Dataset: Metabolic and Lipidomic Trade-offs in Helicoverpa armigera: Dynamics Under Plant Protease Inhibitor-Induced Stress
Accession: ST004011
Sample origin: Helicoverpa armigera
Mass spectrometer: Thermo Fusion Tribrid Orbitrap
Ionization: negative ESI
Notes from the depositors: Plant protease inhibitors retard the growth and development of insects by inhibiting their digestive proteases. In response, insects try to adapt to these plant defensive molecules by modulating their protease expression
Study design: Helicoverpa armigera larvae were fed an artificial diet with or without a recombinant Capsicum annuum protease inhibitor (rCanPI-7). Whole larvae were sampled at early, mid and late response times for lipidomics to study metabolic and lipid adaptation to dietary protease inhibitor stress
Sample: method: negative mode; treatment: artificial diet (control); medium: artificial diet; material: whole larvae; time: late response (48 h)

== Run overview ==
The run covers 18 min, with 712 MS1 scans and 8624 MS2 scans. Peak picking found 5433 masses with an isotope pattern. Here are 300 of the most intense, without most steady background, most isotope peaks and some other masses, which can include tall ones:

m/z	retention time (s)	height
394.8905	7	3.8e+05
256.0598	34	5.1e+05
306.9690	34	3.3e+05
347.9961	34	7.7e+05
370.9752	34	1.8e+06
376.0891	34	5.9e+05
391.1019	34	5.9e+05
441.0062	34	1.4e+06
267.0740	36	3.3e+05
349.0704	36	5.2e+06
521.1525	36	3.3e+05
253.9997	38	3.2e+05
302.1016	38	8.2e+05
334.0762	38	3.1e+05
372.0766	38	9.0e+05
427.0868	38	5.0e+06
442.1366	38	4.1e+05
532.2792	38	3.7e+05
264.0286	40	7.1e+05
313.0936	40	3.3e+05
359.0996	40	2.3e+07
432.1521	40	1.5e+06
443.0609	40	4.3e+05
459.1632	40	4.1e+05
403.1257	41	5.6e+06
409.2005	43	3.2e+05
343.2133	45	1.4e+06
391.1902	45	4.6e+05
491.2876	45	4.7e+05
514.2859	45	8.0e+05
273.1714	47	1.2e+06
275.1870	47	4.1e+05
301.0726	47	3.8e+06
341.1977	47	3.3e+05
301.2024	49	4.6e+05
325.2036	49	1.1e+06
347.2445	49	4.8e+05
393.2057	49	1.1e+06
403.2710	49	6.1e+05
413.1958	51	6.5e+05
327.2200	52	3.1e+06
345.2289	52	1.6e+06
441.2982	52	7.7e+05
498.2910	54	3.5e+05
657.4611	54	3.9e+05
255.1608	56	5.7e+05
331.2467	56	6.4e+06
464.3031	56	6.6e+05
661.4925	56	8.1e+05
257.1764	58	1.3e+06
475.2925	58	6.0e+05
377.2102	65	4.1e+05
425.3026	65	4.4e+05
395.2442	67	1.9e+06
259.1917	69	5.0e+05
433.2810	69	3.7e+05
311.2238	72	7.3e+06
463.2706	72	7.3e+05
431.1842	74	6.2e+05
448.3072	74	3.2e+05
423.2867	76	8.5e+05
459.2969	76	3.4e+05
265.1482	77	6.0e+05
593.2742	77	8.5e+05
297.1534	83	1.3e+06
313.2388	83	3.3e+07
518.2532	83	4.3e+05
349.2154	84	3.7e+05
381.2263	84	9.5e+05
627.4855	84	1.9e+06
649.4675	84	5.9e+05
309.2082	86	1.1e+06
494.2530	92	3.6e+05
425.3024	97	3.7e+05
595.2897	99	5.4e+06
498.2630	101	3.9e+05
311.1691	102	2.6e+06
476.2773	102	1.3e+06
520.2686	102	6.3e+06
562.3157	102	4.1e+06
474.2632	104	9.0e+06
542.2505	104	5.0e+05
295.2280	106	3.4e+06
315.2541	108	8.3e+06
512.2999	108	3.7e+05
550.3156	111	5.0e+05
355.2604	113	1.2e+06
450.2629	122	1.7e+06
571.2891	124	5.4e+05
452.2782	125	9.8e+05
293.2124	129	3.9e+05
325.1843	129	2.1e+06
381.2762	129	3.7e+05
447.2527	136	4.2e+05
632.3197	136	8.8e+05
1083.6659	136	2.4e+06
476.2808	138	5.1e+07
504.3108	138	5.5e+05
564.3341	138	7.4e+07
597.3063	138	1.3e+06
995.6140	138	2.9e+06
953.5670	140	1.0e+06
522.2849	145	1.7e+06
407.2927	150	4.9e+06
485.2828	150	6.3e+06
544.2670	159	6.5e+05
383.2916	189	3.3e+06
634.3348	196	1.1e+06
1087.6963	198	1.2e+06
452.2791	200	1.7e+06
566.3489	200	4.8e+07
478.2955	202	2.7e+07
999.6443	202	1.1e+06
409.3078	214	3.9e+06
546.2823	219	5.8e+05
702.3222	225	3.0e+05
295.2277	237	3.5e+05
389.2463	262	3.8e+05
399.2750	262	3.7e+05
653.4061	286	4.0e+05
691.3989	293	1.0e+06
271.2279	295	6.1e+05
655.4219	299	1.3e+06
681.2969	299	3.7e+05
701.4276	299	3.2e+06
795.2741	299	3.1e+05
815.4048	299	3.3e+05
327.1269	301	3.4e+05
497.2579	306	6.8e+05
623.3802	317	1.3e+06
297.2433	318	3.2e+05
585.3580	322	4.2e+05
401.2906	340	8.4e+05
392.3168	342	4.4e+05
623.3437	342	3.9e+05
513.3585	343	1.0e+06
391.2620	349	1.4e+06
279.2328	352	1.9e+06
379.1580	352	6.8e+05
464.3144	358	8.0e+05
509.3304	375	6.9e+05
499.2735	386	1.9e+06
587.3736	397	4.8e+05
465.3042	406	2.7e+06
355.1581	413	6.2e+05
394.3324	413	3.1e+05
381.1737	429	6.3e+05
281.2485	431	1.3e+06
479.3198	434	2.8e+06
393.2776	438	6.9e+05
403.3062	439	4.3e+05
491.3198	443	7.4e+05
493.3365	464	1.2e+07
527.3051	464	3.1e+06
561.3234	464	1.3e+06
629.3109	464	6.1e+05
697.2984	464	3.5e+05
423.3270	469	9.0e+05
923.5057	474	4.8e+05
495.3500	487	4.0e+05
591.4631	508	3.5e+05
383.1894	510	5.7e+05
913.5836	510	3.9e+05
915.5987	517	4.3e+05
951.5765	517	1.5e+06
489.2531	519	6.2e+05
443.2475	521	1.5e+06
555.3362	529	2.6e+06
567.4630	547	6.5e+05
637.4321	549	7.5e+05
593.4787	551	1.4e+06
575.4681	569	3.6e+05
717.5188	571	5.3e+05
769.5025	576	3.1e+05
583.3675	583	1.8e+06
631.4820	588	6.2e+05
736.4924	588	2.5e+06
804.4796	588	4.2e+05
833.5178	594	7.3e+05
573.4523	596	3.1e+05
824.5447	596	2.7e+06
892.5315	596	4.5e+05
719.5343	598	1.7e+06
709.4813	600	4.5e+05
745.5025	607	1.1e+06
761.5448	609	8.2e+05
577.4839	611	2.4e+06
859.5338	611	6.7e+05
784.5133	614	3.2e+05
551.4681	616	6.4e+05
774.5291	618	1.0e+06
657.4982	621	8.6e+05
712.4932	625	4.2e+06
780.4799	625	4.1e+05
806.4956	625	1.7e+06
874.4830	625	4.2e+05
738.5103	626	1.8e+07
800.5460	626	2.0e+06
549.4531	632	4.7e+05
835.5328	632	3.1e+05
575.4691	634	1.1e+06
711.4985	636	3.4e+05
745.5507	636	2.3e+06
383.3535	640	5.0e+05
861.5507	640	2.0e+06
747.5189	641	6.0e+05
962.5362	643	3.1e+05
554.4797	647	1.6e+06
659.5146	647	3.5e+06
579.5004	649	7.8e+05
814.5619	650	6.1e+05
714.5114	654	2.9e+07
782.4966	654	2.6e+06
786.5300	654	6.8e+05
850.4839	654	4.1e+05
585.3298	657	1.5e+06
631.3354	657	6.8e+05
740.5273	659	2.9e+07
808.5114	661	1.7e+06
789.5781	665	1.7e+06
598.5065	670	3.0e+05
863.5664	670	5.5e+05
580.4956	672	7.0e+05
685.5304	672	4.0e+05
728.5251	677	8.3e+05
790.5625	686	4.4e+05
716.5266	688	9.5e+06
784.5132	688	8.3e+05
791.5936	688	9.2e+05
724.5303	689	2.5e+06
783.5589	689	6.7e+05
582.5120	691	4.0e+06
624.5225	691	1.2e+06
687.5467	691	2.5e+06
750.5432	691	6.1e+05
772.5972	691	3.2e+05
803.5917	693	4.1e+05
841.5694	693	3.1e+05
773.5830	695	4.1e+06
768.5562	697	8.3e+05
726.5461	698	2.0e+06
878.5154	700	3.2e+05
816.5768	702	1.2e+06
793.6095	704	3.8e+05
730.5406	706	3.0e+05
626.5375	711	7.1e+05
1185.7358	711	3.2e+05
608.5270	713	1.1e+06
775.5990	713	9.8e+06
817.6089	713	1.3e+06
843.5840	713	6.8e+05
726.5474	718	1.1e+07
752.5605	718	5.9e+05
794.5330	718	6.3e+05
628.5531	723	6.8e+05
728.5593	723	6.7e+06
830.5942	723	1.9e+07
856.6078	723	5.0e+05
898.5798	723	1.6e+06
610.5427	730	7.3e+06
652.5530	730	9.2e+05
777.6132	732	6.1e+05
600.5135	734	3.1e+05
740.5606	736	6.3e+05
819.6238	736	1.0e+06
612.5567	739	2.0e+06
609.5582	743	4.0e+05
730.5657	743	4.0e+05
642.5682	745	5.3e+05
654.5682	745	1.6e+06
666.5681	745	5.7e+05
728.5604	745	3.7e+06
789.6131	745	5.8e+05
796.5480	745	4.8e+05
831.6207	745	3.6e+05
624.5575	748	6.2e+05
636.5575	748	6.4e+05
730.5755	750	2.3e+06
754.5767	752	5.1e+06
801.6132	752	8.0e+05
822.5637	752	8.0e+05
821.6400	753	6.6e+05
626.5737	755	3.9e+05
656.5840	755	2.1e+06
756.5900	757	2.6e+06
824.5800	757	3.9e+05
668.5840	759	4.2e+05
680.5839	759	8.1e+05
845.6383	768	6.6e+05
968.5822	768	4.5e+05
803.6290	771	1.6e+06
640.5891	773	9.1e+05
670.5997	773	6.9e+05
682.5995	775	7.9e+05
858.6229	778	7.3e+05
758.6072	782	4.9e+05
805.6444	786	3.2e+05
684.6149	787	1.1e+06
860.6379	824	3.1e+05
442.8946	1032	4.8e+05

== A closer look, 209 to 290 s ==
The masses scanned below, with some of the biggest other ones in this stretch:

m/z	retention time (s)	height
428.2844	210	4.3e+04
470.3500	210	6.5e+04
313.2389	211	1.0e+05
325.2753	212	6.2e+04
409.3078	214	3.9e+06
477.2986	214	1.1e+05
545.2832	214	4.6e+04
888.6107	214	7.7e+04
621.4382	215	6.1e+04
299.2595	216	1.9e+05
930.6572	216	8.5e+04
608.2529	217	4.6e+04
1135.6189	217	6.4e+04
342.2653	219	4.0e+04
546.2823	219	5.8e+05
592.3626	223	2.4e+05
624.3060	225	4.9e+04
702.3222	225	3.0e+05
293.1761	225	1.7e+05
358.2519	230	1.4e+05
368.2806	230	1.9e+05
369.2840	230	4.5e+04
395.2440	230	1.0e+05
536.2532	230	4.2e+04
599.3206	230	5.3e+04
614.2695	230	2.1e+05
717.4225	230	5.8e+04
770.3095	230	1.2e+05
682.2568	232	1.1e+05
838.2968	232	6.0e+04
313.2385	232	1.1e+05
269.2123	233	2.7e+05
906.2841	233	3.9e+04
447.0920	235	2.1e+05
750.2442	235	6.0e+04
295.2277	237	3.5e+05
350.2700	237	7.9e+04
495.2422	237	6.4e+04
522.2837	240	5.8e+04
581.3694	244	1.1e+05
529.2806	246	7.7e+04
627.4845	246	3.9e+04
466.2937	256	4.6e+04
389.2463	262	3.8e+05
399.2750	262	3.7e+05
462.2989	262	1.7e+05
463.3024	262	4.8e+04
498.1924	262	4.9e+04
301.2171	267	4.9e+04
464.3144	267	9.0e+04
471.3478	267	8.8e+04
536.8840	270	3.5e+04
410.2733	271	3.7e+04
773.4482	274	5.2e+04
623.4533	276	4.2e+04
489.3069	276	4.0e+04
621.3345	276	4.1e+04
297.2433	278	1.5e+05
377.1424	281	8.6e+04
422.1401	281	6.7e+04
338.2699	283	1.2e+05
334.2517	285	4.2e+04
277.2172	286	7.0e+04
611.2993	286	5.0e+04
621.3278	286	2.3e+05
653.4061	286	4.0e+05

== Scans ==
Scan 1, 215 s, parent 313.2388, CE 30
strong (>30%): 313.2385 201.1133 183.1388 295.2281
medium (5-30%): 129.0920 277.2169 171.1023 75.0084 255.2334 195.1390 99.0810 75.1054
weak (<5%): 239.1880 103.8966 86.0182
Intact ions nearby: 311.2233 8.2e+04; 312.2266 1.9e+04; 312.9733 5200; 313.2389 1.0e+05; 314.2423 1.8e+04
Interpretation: Likely formula C18H34O4 ([M-H]-, ion C18H33O4-).
Annotated peaks:
- 313.2385: precursor
- 295.2281: C18H31O3- loss of H2O
- 277.2169: C18H29O2- loss of 2 H2O
- 255.2334: C16H31O2- loss of C2H2O2
- 201.1133: C10H17O4- loss of C8H16
- 195.1390: C12H19O2- loss of C6H14O2
- 183.1388: C11H19O2- loss of C7H14O2
- 171.1023: C9H15O3- loss of C9H18O
- 129.0920: C7H13O2- loss of C11H20O2
- 99.0810: C6H11O-
- 75.0084: C2H3O3-

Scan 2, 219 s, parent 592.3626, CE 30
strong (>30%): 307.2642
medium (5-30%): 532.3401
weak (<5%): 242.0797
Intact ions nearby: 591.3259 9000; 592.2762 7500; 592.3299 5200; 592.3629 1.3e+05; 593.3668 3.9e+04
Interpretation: Level 3: LPC 20:2 | C28H54NO7P | [M+HCOO]-. Double-bond position and branching are not determined.
Annotated peaks:
- 532.3401: C27H51NO7P- loss of C2H4O2
- 307.2642: C20H35O2-

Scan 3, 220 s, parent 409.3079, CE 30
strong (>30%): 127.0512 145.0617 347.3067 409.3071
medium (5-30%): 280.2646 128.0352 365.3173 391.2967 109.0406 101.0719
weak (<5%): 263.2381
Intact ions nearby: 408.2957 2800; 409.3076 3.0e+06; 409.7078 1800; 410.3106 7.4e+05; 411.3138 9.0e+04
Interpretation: Ion formula C23H41N2O4-; adduct and structure open.
Annotated peaks:
- 409.3071: precursor
- 391.2967: C23H39N2O3- loss of H2O
- 365.3173: C22H41N2O2- loss of CO2
- 347.3067: C22H39N2O- loss of CH2O3
- 280.2646: C18H34NO- loss of C5H7NO3
- 145.0617: C5H9N2O3-
- 128.0352: C5H6NO3-
- 127.0512: C5H7N2O2-
- 109.0406: C5H5N2O-
- 101.0719: C4H9N2O-

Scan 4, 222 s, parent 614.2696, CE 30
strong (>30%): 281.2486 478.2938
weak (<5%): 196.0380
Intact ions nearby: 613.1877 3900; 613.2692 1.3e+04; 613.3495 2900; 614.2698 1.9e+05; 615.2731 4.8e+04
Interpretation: Tentative formulas, best first: C33H39F3N3O3S- 0.35.

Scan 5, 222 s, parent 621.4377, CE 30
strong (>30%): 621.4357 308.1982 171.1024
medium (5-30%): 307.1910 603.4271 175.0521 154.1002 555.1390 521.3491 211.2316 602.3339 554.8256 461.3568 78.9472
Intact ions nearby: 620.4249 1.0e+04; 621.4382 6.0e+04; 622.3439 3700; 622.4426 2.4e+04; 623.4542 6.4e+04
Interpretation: Ion formula C36H61O8-; adduct and structure open.
Annotated peaks:
- 621.4357: precursor
- 603.4271: C36H59O7- loss of H2O
- 521.3491: C30H49O7- loss of C6H12O
- 308.1982: C18H28O4-•
- 307.1910: C18H27O4-
- 171.1024: C9H15O3-
Ranked candidates for C35H60O6 [M+HCOO]-:
- Daucosterol, CCC(CCC(C)C1CCC2C3CC=C4CC(OC5OC(CO)C(O)C(O)C5O)CCC4(C)C3CCC12C)C(C)C 21%
- not listed 79%

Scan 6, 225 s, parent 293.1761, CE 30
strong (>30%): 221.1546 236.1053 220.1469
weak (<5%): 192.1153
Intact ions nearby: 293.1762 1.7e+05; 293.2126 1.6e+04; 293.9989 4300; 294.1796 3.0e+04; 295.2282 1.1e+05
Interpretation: Tentative formulas, best first: C17H25O4- 0.86. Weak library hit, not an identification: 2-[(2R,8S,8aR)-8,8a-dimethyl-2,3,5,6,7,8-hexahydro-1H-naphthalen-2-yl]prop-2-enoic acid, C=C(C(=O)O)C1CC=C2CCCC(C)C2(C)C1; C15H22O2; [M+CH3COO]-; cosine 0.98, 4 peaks.

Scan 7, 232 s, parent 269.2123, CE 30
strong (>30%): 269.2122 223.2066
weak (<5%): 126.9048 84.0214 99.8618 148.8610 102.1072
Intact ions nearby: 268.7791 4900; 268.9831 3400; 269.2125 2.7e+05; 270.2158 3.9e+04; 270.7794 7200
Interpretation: Ion formula C16H29O3-; adduct and structure open.
Annotated peaks:
- 269.2122: precursor
- 223.2066: C15H27O- loss of CH2O2

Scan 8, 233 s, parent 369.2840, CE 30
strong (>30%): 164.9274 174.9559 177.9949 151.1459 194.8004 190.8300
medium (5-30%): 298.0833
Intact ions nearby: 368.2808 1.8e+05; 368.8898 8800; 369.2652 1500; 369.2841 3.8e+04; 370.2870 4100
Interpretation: Ion formula probably C21H38NO4-. The selected precursor is its M+1 isotope peak.

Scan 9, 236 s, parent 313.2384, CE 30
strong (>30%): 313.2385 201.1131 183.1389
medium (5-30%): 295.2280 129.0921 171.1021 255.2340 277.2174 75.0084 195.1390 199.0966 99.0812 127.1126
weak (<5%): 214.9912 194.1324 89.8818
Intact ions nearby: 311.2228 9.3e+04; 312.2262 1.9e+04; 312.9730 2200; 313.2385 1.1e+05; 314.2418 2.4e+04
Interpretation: Ion formula C18H33O4-; adduct and structure open. Likely class: Fatty Acyls.
Annotated peaks:
- 313.2385: precursor
- 295.2280: C18H31O3- loss of H2O
- 277.2174: C18H29O2- loss of 2 H2O
- 255.2340: C16H31O2- loss of C2H2O2
- 201.1131: C10H17O4- loss of C8H16
- 199.0966: C10H15O4- loss of C8H18
- 195.1390: C12H19O2- loss of C6H14O2
- 183.1389: C11H19O2- loss of C7H14O2
- 171.1021: C9H15O3- loss of C9H18O
- 129.0921: C7H13O2- loss of C11H20O2
- 127.1126: C8H15O- loss of C10H18O3
- 99.0812: C6H11O-
- 75.0084: C2H3O3-

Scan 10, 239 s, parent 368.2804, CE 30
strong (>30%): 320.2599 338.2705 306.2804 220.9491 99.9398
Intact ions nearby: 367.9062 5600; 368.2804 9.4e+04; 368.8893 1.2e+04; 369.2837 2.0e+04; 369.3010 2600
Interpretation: A weak lead: FA 18:1 amide of serine, C21H39NO4, [M-H]-.
Annotated peaks:
- 338.2705: C20H36NO3- loss of CH2O
- 320.2599: C20H34NO2- loss of CH4O2
- 306.2804: C20H36NO- loss of CH2O3

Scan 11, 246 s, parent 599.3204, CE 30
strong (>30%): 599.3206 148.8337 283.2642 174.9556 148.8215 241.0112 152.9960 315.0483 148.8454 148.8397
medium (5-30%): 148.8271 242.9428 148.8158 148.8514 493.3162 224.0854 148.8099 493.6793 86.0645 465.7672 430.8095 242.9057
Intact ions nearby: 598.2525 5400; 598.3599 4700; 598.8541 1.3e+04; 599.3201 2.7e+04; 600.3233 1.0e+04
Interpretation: [M-H]- of LPI 18:0, C27H53O12P (rule-based lipid annotation).
Annotated peaks:
- 599.3206: precursor
- 315.0483: C9H16O10P-
- 283.2642: C18H35O2-
- 241.0112: C6H10O8P-
- 224.0854: C15H12O2-•
- 152.9960: C3H6O5P-

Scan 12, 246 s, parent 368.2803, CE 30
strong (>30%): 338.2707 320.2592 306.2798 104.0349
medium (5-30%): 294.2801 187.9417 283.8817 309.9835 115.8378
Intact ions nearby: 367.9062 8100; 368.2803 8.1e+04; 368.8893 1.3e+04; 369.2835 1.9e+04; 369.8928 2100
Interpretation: Likely formula C21H39NO4 ([M-H]-, ion C21H38NO4-). Likely class: Carboxylic acids and derivatives.
Annotated peaks:
- 338.2707: C20H36NO3- loss of CH2O
- 320.2592: C20H34NO2- loss of CH4O2
- 306.2798: C20H36NO- loss of CH2O3
- 294.2801: C19H36NO- loss of C2H2O3
- 104.0349: C3H6NO3-

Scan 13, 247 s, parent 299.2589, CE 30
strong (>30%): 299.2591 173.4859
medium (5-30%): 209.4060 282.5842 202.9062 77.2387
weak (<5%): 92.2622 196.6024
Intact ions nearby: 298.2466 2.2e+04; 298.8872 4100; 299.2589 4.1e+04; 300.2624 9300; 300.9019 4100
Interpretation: Ion formula probably C18H35O3-. A better scan would help confirm this.

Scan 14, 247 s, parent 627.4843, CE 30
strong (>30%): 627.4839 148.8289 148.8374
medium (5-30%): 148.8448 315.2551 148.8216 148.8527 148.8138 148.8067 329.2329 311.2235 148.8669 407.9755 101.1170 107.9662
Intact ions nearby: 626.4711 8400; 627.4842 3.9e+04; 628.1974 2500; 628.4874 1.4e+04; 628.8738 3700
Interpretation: Ion formula probably C36H67O8-. Much of the strong signal is not assigned to this ion.

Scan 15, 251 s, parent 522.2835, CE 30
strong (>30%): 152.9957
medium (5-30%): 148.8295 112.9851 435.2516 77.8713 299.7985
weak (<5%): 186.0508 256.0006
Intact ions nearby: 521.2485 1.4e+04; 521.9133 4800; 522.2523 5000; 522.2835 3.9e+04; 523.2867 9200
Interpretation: Ion formula C24H45NO9P-; adduct and structure open.
Annotated peaks:
- 435.2516: C21H40O7P- loss of C3H5NO2
- 256.0006: C9H7NO6P-
- 152.9957: C3H6O5P-

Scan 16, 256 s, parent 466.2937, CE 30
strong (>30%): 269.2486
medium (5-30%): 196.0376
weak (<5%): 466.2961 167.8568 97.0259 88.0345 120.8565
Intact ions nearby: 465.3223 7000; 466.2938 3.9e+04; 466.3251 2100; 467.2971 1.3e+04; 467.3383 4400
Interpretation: LPE 17:0, C22H46NO7P, [M-H]-; lysophosphatidylethanolamine by its class-specific fragments.
Annotated peaks:
- 466.2961: precursor
- 269.2486: C17H33O2- loss of C5H12NO5P
- 196.0376: C5H11NO5P-

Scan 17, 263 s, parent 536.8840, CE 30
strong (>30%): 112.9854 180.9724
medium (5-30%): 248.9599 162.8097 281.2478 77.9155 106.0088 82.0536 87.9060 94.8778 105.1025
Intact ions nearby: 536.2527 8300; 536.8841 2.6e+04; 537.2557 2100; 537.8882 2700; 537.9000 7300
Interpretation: Likely inorganic or metal-containing ion.

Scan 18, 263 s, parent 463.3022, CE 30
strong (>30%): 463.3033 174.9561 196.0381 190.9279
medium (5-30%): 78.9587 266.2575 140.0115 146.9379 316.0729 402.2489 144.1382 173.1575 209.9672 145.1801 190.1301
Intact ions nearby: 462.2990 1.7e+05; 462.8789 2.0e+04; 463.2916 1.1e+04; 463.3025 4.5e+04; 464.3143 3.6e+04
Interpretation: Ion formula probably C23H45NO6P-. The selected precursor is its M+1 isotope peak.

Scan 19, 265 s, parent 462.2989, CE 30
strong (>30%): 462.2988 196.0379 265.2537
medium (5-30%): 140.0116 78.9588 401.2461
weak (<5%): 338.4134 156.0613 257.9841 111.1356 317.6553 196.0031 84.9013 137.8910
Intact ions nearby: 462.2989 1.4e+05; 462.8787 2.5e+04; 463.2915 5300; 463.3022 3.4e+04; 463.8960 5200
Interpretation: Ion formula C23H45NO6P-; adduct and structure open.
Annotated peaks:
- 462.2988: precursor
- 401.2461: C21H38O5P- loss of C2H7NO
- 265.2537: C18H33O- loss of C5H12NO5P
- 196.0379: C5H11NO5P-
- 140.0116: C2H7NO4P-
- 78.9588: O3P-

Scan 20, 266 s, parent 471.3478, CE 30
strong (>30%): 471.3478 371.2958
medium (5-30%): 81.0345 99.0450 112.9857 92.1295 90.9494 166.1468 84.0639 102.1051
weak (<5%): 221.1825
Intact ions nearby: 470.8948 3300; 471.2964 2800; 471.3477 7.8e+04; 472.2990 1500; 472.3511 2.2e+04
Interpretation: Ion formula C30H47O4-; adduct and structure open.
Annotated peaks:
- 471.3478: precursor
- 371.2958: C25H39O2- loss of C5H8O2
- 99.0450: C5H7O2-
- 81.0345: C5H5O-

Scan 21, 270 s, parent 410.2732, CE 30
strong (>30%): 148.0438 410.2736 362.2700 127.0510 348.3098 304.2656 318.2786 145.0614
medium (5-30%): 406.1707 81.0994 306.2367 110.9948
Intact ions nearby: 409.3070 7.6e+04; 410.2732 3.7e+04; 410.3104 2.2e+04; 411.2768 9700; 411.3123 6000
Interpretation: A weak lead: FA 18:2 amide of methionine, C23H41NO3S, [M-H]-.
Annotated peaks:
- 410.2736: precursor
- 362.2700: C22H36NO3- loss of CH4S
- 318.2786: C21H36NO- loss of C2H4O2S
- 304.2656: C20H34NO- loss of C3H6O2S
- 148.0438: C5H10NO2S-

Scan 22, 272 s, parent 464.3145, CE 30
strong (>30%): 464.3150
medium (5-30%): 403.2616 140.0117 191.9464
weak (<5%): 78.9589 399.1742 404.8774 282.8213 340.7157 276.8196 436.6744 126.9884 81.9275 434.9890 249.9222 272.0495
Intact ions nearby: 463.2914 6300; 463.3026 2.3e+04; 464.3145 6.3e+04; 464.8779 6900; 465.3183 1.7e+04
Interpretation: Ion formula probably C23H47NO6P-.

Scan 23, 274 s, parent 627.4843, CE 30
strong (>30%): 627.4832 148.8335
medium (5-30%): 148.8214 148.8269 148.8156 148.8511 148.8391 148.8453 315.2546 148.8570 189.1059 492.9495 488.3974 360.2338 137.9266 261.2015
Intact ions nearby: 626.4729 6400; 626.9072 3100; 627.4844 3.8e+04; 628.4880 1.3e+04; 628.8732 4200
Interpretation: Ion formula C36H67O8-; adduct and structure open. Another ion of the same compound would help confirm this. Much of the strong signal is not assigned to this ion.

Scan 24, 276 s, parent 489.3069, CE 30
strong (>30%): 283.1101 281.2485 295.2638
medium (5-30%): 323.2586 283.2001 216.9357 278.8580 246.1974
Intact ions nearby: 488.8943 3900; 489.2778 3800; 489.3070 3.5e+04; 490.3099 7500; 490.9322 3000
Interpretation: Ion formula probably C25H45O9-.
Annotated peaks:
- 323.2586: C20H35O3- loss of C5H10O6
- 295.2638: C19H35O2- loss of C6H10O7
- 281.2485: C18H33O2-
- 246.1974: C17H26O-•

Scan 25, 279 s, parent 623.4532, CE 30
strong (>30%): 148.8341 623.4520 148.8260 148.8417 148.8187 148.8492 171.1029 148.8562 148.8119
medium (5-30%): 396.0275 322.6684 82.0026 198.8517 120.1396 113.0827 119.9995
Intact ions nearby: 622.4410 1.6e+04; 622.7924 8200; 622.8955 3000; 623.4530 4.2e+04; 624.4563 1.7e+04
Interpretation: Ion formula probably C36H63O8-. A better scan would help confirm this. Much of the strong signal is not assigned to this ion.

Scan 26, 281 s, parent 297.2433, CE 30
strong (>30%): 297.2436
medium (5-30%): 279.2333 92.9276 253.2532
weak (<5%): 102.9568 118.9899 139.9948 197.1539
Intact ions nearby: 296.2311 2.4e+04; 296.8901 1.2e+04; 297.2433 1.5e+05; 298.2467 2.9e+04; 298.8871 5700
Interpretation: Ion formula probably C18H33O3-.

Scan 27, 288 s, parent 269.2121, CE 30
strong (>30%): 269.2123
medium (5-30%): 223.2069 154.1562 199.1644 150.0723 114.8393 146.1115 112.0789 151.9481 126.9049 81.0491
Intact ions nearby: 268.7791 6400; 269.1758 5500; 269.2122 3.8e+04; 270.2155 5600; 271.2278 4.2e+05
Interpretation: Ion formula probably C16H29O3-.

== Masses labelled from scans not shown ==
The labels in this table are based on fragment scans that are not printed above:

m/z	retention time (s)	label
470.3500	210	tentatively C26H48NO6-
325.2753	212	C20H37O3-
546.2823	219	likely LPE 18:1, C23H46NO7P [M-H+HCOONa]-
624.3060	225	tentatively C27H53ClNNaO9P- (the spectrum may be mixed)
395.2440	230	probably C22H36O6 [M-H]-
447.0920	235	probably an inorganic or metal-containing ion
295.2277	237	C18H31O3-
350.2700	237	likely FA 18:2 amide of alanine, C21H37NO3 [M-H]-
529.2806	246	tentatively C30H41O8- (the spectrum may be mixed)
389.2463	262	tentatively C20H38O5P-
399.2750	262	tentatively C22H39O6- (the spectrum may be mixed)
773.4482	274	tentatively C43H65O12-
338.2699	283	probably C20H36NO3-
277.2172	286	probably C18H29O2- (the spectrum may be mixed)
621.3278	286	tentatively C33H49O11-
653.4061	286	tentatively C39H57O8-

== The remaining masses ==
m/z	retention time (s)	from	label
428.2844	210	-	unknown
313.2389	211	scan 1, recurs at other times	probably C18H34O4 [M-H]- (perhaps background, or a peak's tail)
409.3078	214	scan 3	C23H41N2O4-
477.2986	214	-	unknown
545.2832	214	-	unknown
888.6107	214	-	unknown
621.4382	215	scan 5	C36H61O8-
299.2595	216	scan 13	tentatively C18H35O3-
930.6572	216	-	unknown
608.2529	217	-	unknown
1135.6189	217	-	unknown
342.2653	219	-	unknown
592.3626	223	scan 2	LPC 20:2, C28H54NO7P [M+HCOO]-
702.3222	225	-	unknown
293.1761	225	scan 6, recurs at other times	unknown (perhaps background, or a peak's tail)
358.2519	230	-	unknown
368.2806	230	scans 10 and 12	tentatively FA 18:1 amide of serine, C21H39NO4 [M-H]-
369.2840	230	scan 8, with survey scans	probably an isotope peak of 368.2806
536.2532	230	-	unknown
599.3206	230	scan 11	LPI 18:0, C27H53O12P [M-H]-
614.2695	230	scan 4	unknown
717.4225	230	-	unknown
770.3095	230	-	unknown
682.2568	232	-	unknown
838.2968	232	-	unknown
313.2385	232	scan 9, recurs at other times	C18H33O4- (perhaps background, or a peak's tail)
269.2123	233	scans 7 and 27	C16H29O3-
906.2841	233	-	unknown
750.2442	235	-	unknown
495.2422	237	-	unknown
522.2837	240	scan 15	C24H45NO9P-
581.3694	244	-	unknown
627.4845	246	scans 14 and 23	tentatively C36H67O8- (the spectrum may be mixed)
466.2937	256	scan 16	LPE 17:0, C22H46NO7P [M-H]-
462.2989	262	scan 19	C23H45NO6P-
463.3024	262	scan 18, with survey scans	probably an isotope peak of 462.2989
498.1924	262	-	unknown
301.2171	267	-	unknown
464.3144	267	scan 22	tentatively C23H47NO6P-
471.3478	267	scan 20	C30H47O4-
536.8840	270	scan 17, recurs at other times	probably an inorganic or metal-containing ion (perhaps background, or a peak's tail)
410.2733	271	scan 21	tentatively FA 18:2 amide of methionine, C23H41NO3S [M-H]-
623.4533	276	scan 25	tentatively C36H63O8- (the spectrum may be mixed)
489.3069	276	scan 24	tentatively C25H45O9-
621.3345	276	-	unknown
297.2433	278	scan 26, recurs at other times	tentatively C18H33O3- (perhaps background, or a peak's tail)
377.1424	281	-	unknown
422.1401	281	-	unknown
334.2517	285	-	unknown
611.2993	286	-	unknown